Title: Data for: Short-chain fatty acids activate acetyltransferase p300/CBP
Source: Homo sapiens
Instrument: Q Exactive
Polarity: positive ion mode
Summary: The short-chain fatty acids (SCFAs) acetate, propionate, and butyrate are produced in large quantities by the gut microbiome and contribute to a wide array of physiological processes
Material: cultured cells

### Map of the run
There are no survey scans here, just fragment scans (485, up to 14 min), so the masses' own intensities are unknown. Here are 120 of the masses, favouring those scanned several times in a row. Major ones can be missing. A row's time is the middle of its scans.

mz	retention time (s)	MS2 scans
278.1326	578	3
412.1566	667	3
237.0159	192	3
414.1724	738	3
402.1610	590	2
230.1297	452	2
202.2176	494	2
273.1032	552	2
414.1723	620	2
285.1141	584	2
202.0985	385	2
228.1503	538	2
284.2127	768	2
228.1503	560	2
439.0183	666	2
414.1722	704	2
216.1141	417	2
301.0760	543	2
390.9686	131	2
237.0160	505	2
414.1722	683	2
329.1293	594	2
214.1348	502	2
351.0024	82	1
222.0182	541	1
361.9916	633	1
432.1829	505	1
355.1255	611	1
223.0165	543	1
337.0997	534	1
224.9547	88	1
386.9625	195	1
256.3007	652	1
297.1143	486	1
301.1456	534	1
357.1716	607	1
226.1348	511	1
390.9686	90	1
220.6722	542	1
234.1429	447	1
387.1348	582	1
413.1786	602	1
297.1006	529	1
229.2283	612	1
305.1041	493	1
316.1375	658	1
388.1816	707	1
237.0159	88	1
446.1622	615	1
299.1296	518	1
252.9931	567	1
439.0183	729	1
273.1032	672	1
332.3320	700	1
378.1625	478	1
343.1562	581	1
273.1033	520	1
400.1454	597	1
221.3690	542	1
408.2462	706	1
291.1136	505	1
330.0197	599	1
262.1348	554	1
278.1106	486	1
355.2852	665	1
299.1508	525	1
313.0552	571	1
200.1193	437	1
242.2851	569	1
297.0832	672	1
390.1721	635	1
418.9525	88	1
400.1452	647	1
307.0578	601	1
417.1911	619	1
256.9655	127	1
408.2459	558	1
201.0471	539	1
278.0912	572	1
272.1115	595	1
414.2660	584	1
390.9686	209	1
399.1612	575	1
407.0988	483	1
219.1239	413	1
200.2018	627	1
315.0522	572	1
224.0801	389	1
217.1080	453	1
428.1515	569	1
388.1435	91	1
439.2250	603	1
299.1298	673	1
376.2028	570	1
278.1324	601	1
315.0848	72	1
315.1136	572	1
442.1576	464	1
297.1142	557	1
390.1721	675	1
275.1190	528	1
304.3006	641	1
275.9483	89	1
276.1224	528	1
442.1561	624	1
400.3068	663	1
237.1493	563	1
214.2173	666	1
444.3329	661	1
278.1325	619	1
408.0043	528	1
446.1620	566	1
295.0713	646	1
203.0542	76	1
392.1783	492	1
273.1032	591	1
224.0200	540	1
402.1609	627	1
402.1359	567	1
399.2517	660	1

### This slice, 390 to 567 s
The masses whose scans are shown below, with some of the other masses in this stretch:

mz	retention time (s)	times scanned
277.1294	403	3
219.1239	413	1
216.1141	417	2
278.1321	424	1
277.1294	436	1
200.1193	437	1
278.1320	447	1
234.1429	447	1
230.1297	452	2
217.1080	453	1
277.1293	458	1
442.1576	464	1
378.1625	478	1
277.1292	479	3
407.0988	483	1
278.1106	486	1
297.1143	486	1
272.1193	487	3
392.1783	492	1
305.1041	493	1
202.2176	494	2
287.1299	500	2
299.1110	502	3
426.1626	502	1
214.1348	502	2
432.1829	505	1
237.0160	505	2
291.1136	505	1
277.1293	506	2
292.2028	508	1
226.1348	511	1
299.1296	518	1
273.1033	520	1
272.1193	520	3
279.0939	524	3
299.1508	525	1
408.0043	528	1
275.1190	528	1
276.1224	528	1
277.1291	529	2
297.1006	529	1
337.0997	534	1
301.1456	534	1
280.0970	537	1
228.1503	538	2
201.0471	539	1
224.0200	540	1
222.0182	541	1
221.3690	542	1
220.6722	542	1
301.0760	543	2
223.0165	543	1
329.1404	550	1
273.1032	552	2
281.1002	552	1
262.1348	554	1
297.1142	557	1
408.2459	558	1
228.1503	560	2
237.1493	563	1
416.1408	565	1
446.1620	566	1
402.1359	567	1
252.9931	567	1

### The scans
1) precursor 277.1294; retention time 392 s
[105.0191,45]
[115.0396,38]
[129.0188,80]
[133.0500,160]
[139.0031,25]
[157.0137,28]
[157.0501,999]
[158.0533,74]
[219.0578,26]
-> Level 2: Triethyl citrate | C12H20O7 | [M+H]+ | CCOC(=O)CC(O)(CC(=O)OCC)C(=O)OCC. (Carboxylic acids and derivatives).
Fragment ions:
105.0191 C3H5O4+
115.0396 C5H7O3+
129.0188 C5H5O4+
133.0500 C5H9O4+
157.0501 C7H9O4+

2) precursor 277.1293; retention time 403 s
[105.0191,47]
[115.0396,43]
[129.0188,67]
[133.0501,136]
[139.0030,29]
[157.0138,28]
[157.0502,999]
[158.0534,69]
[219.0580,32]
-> C12H20O7, seen as [M+H]+. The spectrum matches Triethyl citrate, CCOC(=O)CC(O)(CC(=O)OCC)C(=O)OCC (MSI level 2). (Carboxylic acids and derivatives).
Fragment ions:
105.0191 C3H5O4+
115.0396 C5H7O3+
129.0188 C5H5O4+
133.0501 C5H9O4+
157.0502 C7H9O4+

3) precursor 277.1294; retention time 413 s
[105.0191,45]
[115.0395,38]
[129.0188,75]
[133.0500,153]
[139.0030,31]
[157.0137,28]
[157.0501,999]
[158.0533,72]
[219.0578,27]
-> C12H20O7, seen as [M+H]+. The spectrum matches Triethyl citrate, CCOC(=O)CC(O)(CC(=O)OCC)C(=O)OCC (MSI level 2). Regioisomers cannot be ruled out by MS2. Belongs to Carboxylic acids and derivatives.
Fragment ions:
105.0191 C3H5O4+
115.0395 C5H7O3+
129.0188 C5H5O4+
133.0500 C5H9O4+
157.0501 C7H9O4+

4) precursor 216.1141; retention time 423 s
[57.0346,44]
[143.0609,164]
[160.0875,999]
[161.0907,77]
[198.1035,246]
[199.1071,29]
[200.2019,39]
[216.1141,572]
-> C12H14N3O+; most likely C12H13N3O as [M+H]+. No structure assigned. (p = 1.00). Class: Quinolines and derivatives.
Fragment ions:
57.0346 C3H5O+
143.0609 C9H7N2+
160.0875 C9H10N3+
198.1035 C12H12N3+
216.1141 C12H14N3O+ precursor
Possible structures for C12H13N3O [M+H]+ (probability):
CCC(=O)NNc1ccc2ccccc2n1 (in silico) (0.19)
none of these (0.81)

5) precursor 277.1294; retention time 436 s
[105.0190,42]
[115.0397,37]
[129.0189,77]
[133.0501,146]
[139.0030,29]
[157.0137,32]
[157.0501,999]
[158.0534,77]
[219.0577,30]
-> Putatively Triethyl citrate (C12H20O7, [M+H]+): CCOC(=O)CC(O)(CC(=O)OCC)C(=O)OCC. Compound class: Carboxylic acids and derivatives.
Fragment ions:
105.0190 C3H5O4+
115.0397 C5H7O3+
129.0189 C5H5O4+
133.0501 C5H9O4+
157.0501 C7H9O4+

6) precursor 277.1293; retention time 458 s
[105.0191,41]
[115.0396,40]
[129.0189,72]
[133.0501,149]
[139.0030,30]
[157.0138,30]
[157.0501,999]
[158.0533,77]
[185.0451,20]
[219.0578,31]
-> C12H20O7, seen as [M+H]+. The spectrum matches Triethyl citrate, CCOC(=O)CC(O)(CC(=O)OCC)C(=O)OCC (MSI level 2). Belongs to Organic acids and derivatives > Carboxylic acids and derivatives.
Fragment ions:
105.0191 C3H5O4+
115.0396 C5H7O3+
129.0189 C5H5O4+
133.0501 C5H9O4+
157.0501 C7H9O4+

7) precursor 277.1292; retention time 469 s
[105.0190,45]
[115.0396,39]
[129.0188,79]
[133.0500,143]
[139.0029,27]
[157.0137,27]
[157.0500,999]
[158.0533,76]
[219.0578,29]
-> [M+H]+ of Triethyl citrate (C12H20O7); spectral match. CCOC(=O)CC(O)(CC(=O)OCC)C(=O)OCC. Compound class: Organic acids and derivatives > Carboxylic acids and derivatives.
Fragment ions:
105.0190 C3H5O4+
115.0396 C5H7O3+
129.0188 C5H5O4+
133.0500 C5H9O4+
157.0500 C7H9O4+

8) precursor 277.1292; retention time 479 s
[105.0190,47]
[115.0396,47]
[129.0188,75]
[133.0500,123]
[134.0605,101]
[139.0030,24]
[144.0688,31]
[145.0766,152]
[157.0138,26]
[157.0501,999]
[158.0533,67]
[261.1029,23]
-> Best structure, with high confidence: Triethyl citrate, CCOC(=O)CC(O)(CC(=O)OCC)C(=O)OCC (C12H20O7, [M+H]+). (p = 0.93). Class: Carboxylic acids and derivatives.
Fragment ions:
105.0190 C3H5O4+
115.0396 C5H7O3+
129.0188 C5H5O4+
133.0500 C5H9O4+
157.0501 C7H9O4+
Possible structures for C12H20O7 [M+H]+ (probability):
Triethyl citrate, CCOC(=O)CC(O)(CC(=O)OCC)C(=O)OCC (0.93)
none of these (0.07)

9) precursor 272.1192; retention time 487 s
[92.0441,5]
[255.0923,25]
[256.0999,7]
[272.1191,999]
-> C18H14N3+; most likely C18H13N3 as [M+H]+. No structure assigned. (p = 0.91).
Fragment ions:
255.0923 C18H11N2+
256.0999 C18H12N2+•
272.1191 C18H14N3+ precursor

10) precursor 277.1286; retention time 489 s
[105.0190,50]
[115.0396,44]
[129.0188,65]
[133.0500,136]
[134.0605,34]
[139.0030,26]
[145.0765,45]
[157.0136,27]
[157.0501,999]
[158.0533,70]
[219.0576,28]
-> Triethyl citrate, C12H20O7, [M+H]+, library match (level 2). SMILES CCOC(=O)CC(O)(CC(=O)OCC)C(=O)OCC. Class: Organic acids and derivatives / Carboxylic acids and derivatives.
Fragment ions:
105.0190 C3H5O4+
115.0396 C5H7O3+
129.0188 C5H5O4+
133.0500 C5H9O4+
157.0501 C7H9O4+

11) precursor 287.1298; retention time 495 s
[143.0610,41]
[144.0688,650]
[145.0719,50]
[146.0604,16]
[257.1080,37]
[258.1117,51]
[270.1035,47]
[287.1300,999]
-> Ion formula probably C18H15N4+. (p = 0.64).
Fragment ions:
143.0610 C9H7N2+
144.0688 C9H8N2+•
270.1035 C18H12N3+
287.1300 C18H15N4+ precursor

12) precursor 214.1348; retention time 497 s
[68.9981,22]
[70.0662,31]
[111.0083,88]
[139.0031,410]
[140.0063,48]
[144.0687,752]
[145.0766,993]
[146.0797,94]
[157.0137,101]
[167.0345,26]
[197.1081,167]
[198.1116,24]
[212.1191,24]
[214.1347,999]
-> C13H16N3+; most likely C13H15N3 as [M+H]+. No structure assigned. (p = 0.99).
Fragment ions:
144.0687 C9H8N2+•
145.0766 C9H9N2+
197.1081 C13H13N2+
214.1347 C13H16N3+ precursor

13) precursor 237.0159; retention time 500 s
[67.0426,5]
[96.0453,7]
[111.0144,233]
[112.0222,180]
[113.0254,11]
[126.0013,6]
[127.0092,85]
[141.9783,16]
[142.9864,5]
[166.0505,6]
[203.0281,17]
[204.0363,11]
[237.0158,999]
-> C10H9N2OS2+; most likely C10H8N2OS2 as [M+H]+. No structure assigned. (p = 0.98). Class: Pyridines and derivatives.
Fragment ions:
111.0144 C5H5NS+•
112.0222 C5H6NS+
127.0092 C5H5NOS+•
141.9783 C5H4NS2+
203.0281 C10H7N2OS+
237.0158 C10H9N2OS2+ precursor

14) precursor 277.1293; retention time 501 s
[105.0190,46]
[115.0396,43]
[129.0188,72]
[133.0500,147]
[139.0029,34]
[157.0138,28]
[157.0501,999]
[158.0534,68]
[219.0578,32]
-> Putatively Triethyl citrate (C12H20O7, [M+H]+): CCOC(=O)CC(O)(CC(=O)OCC)C(=O)OCC. Class: Organic acids and derivatives > Carboxylic acids and derivatives.
Fragment ions:
105.0190 C3H5O4+
115.0396 C5H7O3+
129.0188 C5H5O4+
133.0500 C5H9O4+
157.0501 C7H9O4+

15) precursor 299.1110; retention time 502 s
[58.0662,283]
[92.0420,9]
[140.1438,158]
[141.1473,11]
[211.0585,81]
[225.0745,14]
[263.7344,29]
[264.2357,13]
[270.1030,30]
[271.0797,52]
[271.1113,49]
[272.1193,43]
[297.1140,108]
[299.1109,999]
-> Ion formula C12H20NaO7+; adduct and structure open. A better scan would help confirm this.

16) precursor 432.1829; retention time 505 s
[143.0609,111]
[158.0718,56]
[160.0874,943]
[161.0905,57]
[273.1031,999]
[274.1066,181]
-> Fragments with one fitting formula: 160.0874 C9H10N3+, 158.0718 C9H8N3+, 143.0609 C9H7N2+. Candidate ion formulas, none certain: C19H26N7O3S+, score 0.16. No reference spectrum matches.

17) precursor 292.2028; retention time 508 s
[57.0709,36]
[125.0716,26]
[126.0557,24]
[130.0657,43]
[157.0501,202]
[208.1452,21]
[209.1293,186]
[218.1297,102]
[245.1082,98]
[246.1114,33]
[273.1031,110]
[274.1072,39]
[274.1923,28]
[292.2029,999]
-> C16H26N3O2+; most likely C16H25N3O2 as [M+H]+. No structure assigned.

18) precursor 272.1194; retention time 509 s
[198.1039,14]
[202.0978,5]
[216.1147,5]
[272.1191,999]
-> Ion formula probably C18H14N3+. A better scan would help confirm this.

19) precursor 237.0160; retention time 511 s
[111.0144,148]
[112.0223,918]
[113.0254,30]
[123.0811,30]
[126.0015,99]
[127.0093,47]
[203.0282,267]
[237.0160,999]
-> C10H9N2OS2+; most likely C10H8N2OS2 as [M+H]+. No structure assigned. (p = 0.97). Class: Pyridines and derivatives.
Fragment ions:
111.0144 C5H5NS+•
112.0223 C5H6NS+
126.0015 C5H4NOS+
203.0282 C10H7N2OS+
237.0160 C10H9N2OS2+ precursor
Possible structures for C10H8N2OS2 [M+H]+ (probability):
2-(pyridin-2-yldisulfanyl)pyridin-3-ol, Oc1cccnc1SSc1ccccn1 (0.46)
6-(pyridin-2-yldisulfanyl)pyridin-3-ol, Oc1ccc(SSc2ccccn2)nc1 (0.13)
none of these (0.41)

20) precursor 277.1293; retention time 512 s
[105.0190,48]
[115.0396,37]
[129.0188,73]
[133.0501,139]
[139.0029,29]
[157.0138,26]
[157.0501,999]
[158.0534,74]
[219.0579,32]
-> Putatively Triethyl citrate (C12H20O7, [M+H]+): CCOC(=O)CC(O)(CC(=O)OCC)C(=O)OCC. (Carboxylic acids and derivatives).
Fragment ions:
105.0190 C3H5O4+
115.0396 C5H7O3+
129.0188 C5H5O4+
133.0501 C5H9O4+
157.0501 C7H9O4+

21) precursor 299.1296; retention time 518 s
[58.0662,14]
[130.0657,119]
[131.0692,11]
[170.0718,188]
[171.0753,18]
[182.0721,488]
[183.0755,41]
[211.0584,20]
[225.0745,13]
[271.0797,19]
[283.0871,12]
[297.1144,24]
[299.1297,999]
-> Ion formula probably C19H15N4+. (p = 0.58).
Fragment ions:
130.0657 C9H8N+
170.0718 C10H8N3+
182.0721 C11H8N3+
299.1297 C19H15N4+ precursor

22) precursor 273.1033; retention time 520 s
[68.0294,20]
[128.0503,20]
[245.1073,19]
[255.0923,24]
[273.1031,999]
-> C18H13N2O+; most likely C18H12N2O as [M+H]+. No structure assigned. (p = 0.86).
Fragment ions:
128.0503 C9H6N+
255.0923 C18H11N2+
273.1031 C18H13N2O+ precursor
Possible structures for C18H12N2O [M+H]+ (probability):
3-(quinolin-2-ylmethylidene)-1H-indol-2-one, O=C1Nc2ccccc2C1=Cc1ccc2ccccc2n1 (0.26)
none of these (0.74)

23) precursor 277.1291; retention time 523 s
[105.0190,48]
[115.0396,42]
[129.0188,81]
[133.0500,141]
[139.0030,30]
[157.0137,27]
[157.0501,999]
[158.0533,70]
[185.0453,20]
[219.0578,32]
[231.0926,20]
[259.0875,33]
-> Neutral formula C12H20O7 ([M+H]+); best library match Triethyl citrate, SMILES CCOC(=O)CC(O)(CC(=O)OCC)C(=O)OCC. Compound class: Organic acids and derivatives > Carboxylic acids and derivatives.
Fragment ions:
105.0190 C3H5O4+
115.0396 C5H7O3+
129.0188 C5H5O4+
133.0500 C5H9O4+
157.0501 C7H9O4+

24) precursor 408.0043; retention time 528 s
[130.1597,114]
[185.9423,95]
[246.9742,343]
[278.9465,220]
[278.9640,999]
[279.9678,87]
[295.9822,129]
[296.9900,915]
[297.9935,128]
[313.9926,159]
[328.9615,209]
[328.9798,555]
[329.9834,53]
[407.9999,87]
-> Likely inorganic or metal-containing ion. (p = 0.80)

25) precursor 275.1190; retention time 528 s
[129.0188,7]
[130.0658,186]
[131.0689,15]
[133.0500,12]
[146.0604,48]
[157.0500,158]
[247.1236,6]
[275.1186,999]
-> Fragments with one fitting formula: 130.0658 C9H8N+. Often a marker: 130.0658 (indole methylene); isomers are possible. No formula scored well. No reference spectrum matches.

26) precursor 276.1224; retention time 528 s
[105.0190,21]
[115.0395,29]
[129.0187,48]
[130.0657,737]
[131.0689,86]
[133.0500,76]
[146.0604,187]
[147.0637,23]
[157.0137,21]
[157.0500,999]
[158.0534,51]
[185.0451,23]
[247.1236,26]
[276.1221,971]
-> Ion formula probably C13H19NNaO4+. (p = 0.63).
Fragment ions:
129.0187 C5H5O4+
130.0657 C9H8N+
133.0500 C5H9O4+
146.0604 C9H8NO+
157.0500 C7H9O4+
276.1221 C13H19NNaO4+ precursor

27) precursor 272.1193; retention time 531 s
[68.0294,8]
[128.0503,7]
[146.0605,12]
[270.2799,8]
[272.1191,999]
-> Ion formula C18H14N3+; adduct and structure open. A better scan would help confirm this.

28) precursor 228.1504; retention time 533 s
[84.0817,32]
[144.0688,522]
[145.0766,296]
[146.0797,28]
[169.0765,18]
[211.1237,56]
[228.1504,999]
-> C14H18N3+; most likely C14H17N3 as [M+H]+. No structure assigned. (p = 0.99). Class: Quinolines and derivatives.
Fragment ions:
84.0817 C5H10N+
144.0688 C9H8N2+•
145.0766 C9H9N2+
211.1237 C14H15N2+
228.1504 C14H18N3+ precursor

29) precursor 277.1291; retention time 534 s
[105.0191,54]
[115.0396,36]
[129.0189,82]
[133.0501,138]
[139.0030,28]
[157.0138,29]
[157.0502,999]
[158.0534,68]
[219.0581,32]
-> Triethyl citrate, C12H20O7, [M+H]+, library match (level 2). SMILES CCOC(=O)CC(O)(CC(=O)OCC)C(=O)OCC. Belongs to Organic acids and derivatives > Carboxylic acids and derivatives.
Fragment ions:
105.0191 C3H5O4+
115.0396 C5H7O3+
129.0189 C5H5O4+
133.0501 C5H9O4+
157.0502 C7H9O4+

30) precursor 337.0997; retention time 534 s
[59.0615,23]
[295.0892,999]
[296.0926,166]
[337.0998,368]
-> Mass differences fit C2H2O to 295.0892. Candidate ion formulas, none certain: C20H18O3P+, score 0.28; C21H18ClO2+, score 0.08. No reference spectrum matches.

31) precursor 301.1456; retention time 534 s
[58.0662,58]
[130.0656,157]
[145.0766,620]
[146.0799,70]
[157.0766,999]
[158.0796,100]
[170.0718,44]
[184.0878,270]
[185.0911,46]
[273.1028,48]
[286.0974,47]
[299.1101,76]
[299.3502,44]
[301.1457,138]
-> C19H17N4+; most likely C19H16N4 as [M+H]+. No structure assigned. (p = 0.73).
Fragment ions:
58.0662 C3H8N+
130.0656 C9H8N+
145.0766 C9H9N2+
157.0766 C10H9N2+
170.0718 C10H8N3+
184.0878 C11H10N3+
301.1457 C19H17N4+ precursor

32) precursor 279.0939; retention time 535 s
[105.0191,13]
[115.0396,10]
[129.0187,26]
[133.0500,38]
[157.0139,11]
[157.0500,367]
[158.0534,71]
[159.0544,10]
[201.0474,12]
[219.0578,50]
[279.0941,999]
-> Ion formula probably C18H16OP+.

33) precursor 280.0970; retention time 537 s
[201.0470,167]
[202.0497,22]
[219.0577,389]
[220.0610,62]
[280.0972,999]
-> Ion formula probably C18H16OP+. What was isolated is the M+1 isotope of that ion.

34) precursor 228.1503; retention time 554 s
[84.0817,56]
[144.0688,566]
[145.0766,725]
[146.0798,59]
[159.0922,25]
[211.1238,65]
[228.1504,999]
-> C14H18N3+; most likely C14H17N3 as [M+H]+. No structure assigned. (p = 0.99). Class: Quinolines and derivatives.
Fragment ions:
84.0817 C5H10N+
144.0688 C9H8N2+•
145.0766 C9H9N2+
211.1238 C14H15N2+
228.1504 C14H18N3+ precursor

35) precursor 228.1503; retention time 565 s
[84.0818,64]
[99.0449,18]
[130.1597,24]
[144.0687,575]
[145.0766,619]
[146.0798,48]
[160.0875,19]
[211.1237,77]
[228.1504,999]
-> C14H18N3+; most likely C14H17N3 as [M+H]+. No structure assigned. (p = 0.99). Class: Quinolines and derivatives.
Fragment ions:
84.0818 C5H10N+
144.0687 C9H8N2+•
145.0766 C9H9N2+
211.1237 C14H15N2+
228.1504 C14H18N3+ precursor

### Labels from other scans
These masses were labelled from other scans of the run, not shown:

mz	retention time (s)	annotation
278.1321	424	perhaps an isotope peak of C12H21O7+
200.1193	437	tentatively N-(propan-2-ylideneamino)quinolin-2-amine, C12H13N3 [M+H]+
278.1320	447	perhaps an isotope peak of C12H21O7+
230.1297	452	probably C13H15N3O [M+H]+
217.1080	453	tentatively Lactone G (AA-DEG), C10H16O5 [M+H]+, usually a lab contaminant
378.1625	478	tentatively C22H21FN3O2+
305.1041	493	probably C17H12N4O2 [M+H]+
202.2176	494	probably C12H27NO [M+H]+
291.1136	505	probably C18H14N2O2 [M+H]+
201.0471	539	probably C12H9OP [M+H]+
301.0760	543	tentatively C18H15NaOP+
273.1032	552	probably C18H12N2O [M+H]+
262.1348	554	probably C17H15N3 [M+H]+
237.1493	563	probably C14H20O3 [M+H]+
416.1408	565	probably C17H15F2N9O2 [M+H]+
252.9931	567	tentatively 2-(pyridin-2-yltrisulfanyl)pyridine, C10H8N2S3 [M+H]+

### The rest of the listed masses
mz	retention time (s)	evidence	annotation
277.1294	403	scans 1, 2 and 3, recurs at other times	putatively Triethyl citrate, C12H20O7 [M+H]+, usually a lab contaminant (perhaps background, or a peak's tail)
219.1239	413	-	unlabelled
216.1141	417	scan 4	probably C12H13N3O [M+H]+
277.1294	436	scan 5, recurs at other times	putatively Triethyl citrate, C12H20O7 [M+H]+, usually a lab contaminant (perhaps background, or a peak's tail)
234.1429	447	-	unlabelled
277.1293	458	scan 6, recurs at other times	putatively Triethyl citrate, C12H20O7 [M+H]+, usually a lab contaminant (perhaps background, or a peak's tail)
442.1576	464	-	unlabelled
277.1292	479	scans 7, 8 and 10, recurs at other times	putatively Triethyl citrate, C12H20O7 [M+H]+, usually a lab contaminant (perhaps background, or a peak's tail)
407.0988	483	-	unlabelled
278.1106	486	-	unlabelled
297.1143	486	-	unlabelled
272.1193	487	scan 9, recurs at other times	probably C18H13N3 [M+H]+ (perhaps background, or a peak's tail)
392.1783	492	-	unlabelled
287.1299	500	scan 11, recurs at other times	tentatively C18H15N4+ (perhaps background, or a peak's tail)
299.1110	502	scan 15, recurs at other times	probably C12H20NaO7+ (perhaps background, or a peak's tail)
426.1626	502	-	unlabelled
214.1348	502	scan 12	probably C13H15N3 [M+H]+
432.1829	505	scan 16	unlabelled
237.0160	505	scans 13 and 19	probably C10H8N2OS2 [M+H]+
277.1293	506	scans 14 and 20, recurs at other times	putatively Triethyl citrate, C12H20O7 [M+H]+, usually a lab contaminant (perhaps background, or a peak's tail)
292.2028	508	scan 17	probably C16H25N3O2 [M+H]+
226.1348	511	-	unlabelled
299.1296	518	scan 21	tentatively C19H15N4+
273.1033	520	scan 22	probably C18H12N2O [M+H]+
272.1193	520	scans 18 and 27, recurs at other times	tentatively C18H14N3+ (perhaps background, or a peak's tail)
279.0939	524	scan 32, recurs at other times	tentatively C18H16OP+ (perhaps background, or a peak's tail)
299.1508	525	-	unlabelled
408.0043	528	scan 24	probably an inorganic or metal-containing ion
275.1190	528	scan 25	unlabelled
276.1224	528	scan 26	tentatively C13H19NNaO4+
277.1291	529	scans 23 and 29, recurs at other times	putatively Triethyl citrate, C12H20O7 [M+H]+, usually a lab contaminant (perhaps background, or a peak's tail)
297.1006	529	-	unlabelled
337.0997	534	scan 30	unlabelled
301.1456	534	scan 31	probably C19H16N4 [M+H]+
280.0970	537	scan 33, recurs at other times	perhaps an isotope peak of C18H16OP+ (perhaps background, or a peak's tail)
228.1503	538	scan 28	probably C14H17N3 [M+H]+
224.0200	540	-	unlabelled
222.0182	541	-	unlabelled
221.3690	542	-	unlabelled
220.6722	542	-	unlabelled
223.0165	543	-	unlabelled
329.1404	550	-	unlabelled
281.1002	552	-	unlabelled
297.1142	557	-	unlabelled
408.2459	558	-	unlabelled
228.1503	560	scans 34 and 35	probably C14H17N3 [M+H]+
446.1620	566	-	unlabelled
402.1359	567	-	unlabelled